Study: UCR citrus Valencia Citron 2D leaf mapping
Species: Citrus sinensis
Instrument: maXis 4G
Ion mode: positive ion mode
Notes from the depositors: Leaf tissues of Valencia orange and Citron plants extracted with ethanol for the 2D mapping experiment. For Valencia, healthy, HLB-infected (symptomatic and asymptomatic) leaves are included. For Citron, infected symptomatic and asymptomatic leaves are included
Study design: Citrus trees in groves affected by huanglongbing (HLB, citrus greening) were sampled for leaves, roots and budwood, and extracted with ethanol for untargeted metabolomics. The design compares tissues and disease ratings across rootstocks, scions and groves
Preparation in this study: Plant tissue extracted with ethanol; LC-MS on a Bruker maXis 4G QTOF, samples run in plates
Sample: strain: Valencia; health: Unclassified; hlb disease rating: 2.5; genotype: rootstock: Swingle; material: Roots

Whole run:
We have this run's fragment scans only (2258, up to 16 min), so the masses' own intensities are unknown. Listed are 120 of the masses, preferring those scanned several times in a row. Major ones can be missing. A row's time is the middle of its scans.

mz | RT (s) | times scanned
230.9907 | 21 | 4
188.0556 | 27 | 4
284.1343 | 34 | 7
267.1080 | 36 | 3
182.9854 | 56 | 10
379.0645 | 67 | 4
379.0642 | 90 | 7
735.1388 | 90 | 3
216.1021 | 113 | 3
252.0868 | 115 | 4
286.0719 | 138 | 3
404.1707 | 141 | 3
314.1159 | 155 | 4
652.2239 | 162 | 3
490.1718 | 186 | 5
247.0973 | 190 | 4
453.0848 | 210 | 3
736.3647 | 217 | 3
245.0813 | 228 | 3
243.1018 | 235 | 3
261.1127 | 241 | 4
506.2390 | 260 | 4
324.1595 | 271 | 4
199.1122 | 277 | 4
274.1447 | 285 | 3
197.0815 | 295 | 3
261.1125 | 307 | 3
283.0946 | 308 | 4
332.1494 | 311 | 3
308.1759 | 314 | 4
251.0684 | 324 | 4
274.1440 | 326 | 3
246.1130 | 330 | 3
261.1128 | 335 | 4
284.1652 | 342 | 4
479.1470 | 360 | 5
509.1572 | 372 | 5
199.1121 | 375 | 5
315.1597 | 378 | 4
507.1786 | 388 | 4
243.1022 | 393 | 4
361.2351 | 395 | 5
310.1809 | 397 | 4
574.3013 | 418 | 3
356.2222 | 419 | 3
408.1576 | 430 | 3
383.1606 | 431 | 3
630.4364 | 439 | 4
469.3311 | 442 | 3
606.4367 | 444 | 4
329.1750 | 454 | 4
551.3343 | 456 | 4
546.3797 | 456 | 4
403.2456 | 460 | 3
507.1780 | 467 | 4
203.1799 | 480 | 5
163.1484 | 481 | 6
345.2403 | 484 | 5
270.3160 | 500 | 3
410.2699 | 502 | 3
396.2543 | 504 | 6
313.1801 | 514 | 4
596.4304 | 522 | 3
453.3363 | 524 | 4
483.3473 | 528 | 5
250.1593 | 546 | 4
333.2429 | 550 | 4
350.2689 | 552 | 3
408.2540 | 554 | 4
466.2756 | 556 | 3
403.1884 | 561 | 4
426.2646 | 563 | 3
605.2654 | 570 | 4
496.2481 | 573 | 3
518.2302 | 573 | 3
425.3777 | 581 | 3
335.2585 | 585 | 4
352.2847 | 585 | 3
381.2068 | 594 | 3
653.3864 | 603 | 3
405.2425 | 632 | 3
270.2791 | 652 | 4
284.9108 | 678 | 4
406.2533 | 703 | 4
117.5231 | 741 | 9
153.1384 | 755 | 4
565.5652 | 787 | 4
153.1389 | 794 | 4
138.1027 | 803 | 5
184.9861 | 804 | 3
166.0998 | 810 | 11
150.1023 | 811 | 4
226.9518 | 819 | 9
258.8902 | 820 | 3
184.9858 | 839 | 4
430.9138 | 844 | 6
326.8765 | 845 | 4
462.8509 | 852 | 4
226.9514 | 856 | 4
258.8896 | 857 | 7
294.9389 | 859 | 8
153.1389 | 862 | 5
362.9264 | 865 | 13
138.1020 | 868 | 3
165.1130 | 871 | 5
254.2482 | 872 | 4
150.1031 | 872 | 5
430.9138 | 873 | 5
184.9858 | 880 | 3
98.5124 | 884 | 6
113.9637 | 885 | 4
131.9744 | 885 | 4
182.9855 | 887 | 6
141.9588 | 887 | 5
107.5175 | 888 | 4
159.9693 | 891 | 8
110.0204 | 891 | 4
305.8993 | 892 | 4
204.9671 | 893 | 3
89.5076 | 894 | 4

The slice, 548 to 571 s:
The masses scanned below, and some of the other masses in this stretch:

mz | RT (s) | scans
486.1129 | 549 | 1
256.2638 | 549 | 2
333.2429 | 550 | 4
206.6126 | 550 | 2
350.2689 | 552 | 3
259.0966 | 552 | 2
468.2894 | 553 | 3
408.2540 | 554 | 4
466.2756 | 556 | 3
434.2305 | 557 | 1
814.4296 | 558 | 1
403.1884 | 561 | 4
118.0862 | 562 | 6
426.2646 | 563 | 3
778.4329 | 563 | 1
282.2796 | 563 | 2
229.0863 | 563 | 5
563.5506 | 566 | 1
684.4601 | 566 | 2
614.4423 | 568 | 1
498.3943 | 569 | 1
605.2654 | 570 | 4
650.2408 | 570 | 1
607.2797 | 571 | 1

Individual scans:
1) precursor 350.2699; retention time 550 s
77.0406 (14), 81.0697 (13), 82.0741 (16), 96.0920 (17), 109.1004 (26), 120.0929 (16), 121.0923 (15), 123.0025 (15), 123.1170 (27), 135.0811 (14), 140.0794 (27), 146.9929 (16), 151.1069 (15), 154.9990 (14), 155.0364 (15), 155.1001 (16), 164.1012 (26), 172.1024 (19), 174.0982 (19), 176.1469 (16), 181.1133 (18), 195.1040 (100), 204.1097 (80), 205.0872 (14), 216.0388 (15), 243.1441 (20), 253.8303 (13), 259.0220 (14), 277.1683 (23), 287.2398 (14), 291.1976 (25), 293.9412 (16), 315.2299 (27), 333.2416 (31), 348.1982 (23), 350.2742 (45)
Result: The ion is C21H36NO3+. Some main peaks are unassigned, so the spectrum may be mixed.

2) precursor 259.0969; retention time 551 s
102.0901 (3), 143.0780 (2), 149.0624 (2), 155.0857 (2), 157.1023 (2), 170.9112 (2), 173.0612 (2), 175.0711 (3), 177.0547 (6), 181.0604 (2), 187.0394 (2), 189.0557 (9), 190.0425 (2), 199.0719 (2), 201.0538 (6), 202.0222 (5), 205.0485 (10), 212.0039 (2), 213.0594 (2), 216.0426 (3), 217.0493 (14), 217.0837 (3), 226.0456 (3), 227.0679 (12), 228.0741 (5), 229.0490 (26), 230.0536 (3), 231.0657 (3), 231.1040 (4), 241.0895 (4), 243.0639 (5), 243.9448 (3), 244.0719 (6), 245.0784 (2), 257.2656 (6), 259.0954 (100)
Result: The ion is C15H15O4+. This scan alone may not settle the call.

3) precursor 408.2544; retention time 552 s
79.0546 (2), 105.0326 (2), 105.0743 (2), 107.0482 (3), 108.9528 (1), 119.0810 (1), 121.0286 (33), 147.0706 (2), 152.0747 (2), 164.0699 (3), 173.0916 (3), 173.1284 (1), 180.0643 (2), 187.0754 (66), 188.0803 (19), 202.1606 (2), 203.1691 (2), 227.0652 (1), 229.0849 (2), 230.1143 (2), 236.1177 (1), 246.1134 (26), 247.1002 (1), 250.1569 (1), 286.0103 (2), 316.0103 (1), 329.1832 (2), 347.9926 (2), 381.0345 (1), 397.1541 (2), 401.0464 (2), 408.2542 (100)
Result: Best ion formula, uncertain: C26H34NO3+. This scan alone may not settle the call. Estimated probability 0.77.
Peak formulas, by exact mass: 121.0286 C7H5O2+; 187.0754 C12H11O2+; 246.1134 C14H16NO3+ (loss of C12H18); 408.2542 C26H34NO3+ (precursor)

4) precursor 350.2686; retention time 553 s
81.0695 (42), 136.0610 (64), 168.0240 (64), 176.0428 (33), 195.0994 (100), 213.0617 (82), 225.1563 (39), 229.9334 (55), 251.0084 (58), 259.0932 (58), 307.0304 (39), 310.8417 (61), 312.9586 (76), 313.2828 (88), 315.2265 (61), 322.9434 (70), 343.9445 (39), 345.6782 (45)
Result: Best ion formula, uncertain: C21H36NO3+. This scan alone may not settle the call.

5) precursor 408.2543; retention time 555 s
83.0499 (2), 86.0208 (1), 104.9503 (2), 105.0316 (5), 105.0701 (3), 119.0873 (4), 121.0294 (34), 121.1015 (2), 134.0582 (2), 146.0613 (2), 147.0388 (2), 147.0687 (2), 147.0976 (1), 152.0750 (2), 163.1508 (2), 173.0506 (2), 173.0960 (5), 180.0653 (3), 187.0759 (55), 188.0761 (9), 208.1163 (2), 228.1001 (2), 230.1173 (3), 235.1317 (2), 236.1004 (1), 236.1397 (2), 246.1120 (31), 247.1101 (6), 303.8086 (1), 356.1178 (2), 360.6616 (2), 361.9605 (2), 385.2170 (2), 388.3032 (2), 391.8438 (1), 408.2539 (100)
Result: Best ion formula, uncertain: C26H34NO3+. This scan alone may not settle the call. Estimated probability 0.77.
Peak formulas, by exact mass: 105.0701 C8H9+; 121.0294 C7H5O2+; 173.0960 C12H13O+; 180.0653 C9H10NO3+; 187.0759 C12H11O2+; 230.1173 C14H16NO2+ (loss of C12H18O); 246.1120 C14H16NO3+ (loss of C12H18); 408.2539 C26H34NO3+ (precursor)

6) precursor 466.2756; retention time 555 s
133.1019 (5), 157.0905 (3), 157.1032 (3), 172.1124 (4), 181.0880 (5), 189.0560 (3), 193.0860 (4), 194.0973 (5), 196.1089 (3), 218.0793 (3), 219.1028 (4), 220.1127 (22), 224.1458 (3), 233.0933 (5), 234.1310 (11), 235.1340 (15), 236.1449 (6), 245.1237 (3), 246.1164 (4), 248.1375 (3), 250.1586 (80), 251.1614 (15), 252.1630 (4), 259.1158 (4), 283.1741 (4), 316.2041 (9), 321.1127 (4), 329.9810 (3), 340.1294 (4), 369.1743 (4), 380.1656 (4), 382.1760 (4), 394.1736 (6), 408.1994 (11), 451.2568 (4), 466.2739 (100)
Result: Fragments with one fitting formula: 172.1124 C12H14N+, 133.1019 C10H13+.

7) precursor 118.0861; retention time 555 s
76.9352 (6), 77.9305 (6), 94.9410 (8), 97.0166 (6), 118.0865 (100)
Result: The ion is C5H12NO2+. This scan alone may not settle the call.

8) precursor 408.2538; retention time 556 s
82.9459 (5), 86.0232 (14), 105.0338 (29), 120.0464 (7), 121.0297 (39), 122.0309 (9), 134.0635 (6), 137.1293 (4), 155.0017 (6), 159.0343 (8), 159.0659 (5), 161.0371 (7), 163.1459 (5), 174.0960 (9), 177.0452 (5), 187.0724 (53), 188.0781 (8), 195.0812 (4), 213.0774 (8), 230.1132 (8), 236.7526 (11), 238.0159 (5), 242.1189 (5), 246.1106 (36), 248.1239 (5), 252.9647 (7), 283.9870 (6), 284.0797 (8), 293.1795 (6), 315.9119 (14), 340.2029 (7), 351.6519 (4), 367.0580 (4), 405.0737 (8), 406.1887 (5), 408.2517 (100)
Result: Best ion formula, uncertain: C26H34NO3+. This scan alone may not settle the call.

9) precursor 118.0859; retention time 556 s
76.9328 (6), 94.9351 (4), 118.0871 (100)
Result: Best ion formula, uncertain: C5H12NO2+. This scan alone may not settle the call.

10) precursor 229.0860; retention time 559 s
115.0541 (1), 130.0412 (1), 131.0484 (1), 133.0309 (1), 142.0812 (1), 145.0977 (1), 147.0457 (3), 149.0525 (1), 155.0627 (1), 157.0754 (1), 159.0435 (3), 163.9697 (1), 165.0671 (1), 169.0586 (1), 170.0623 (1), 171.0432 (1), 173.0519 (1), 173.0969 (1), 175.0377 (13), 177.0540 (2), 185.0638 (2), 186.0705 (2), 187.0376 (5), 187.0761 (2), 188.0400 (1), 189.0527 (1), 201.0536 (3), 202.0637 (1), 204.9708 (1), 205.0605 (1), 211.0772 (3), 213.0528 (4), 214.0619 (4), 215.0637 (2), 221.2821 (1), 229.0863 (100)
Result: The ion is C14H13O3+. This scan alone may not settle the call.

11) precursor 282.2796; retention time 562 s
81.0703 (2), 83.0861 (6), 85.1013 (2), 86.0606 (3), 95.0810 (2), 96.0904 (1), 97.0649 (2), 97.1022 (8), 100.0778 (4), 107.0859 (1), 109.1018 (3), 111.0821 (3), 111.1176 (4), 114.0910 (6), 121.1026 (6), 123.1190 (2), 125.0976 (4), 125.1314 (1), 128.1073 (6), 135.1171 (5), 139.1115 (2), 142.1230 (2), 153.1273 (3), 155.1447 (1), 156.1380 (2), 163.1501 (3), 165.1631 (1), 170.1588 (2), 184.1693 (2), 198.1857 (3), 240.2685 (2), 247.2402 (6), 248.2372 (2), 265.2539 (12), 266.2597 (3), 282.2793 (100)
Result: Tentatively the lipid FA 18:1 amide (C18H35NO, [M+H]+). Estimated probability 0.50.
Peak formulas, by exact mass: 81.0703 C6H9+; 83.0861 C6H11+ (loss of C12H25NO); 85.1013 C6H13+ (loss of C12H23NO); 86.0606 C4H8NO+ (loss of C14H28); 97.0649 C6H9O+ (loss of C12H27N); 97.1022 C7H13+ (loss of C11H23NO); 107.0859 C8H11+; 109.1018 C8H13+ (loss of C10H23NO); 111.1176 C8H15+ (loss of C10H21NO); 114.0910 C6H12NO+ (loss of C12H24); 128.1073 C7H14NO+ (loss of C11H22); 135.1171 C10H15+; 139.1115 C9H15O+ (loss of C9H21N); 142.1230 C8H16NO+ (loss of C10H20); 153.1273 C10H17O+ (loss of C8H19N); 156.1380 C9H18NO+ (loss of C9H18); 184.1693 C11H22NO+ (loss of C7H14); 198.1857 C12H24NO+ (loss of C6H12); 240.2685 C16H34N+ (loss of C2H2O); 248.2372 C17H30N+; 265.2539 C18H33O+ (loss of NH3); 282.2793 C18H36NO+ (precursor)

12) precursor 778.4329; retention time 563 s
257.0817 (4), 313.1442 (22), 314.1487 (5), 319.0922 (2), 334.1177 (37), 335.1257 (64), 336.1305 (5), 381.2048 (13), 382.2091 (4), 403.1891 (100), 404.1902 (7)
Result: Best ion formula, uncertain: C48H60NO8+. Another ion of the same compound would help confirm this.

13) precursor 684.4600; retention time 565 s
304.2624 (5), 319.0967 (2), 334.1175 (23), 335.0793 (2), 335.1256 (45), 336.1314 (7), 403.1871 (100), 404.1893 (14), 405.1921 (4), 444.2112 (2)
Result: Ranked ion formulas (unconfirmed): C35H68NNaO8P+ 0.08.

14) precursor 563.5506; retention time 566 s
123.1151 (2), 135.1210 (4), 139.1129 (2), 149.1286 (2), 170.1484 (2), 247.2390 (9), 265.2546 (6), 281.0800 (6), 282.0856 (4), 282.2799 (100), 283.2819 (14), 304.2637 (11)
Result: Appears at about the same time as scan 11, and the two masses fit one molecule, C18H35NO, as [M+H]+ there and [2M+H]+ here. The ion is then C36H71N2O2+.
Peak formulas, by exact mass: 247.2390 C13H31N2O2+; 282.2799 C18H36NO+; 304.2637 C20H34NO+

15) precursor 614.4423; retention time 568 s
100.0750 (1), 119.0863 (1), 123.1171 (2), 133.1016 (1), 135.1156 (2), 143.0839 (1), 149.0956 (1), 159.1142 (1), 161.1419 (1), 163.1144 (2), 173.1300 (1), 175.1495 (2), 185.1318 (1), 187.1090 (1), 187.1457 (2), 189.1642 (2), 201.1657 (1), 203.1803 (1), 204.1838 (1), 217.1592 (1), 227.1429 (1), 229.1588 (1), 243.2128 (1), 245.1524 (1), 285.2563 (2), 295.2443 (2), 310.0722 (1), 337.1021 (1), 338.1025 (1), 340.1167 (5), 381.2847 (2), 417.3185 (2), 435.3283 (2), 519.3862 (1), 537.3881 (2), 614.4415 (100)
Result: Best ion formula, uncertain: C37H60NO6+.

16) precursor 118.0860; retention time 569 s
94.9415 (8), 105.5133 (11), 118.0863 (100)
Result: The ion is C5H12NO2+. This scan alone may not settle the call.

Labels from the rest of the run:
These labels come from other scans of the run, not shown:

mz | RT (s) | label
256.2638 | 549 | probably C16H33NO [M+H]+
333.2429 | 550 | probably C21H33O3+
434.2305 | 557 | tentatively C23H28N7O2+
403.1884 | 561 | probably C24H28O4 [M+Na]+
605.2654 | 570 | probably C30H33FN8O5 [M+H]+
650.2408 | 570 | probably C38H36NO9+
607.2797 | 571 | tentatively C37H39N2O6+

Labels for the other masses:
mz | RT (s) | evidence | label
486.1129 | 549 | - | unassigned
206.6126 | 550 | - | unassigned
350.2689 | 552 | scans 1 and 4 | probably C21H36NO3+ (the spectrum may be mixed)
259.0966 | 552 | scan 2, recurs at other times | probably C15H15O4+ (perhaps background, or a peak's tail)
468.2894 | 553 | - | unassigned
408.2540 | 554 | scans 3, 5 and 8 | tentatively C26H34NO3+
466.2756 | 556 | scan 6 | unassigned
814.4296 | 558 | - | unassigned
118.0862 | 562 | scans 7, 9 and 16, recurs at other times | probably C5H12NO2+ (perhaps background, or a peak's tail)
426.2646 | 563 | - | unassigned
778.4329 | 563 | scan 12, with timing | probably [2M+NH4]+ of the molecule that gives 403.1884 (C24H28O4)
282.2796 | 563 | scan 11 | tentatively FA 18:1 amide, C18H35NO [M+H]+, usually a lab contaminant
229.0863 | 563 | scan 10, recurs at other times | probably C14H13O3+ (perhaps background, or a peak's tail)
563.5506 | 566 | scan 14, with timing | probably [2M+H]+ of the molecule that gives 282.2796 (tentatively FA 18:1 amide), usually a lab contaminant
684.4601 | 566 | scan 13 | unassigned
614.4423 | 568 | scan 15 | tentatively C37H60NO6+
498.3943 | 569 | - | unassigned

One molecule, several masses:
- At 561 s, 2 masses probably come from one molecule, C24H28O4: 403.1884 [M+Na]+ and 778.4329 [2M+NH4]+.
- At 563 s, 2 masses probably come from one molecule, tentatively FA 18:1 amide (C18H35NO), usually a lab contaminant: 282.2796 [M+H]+ and 563.5506 [2M+H]+.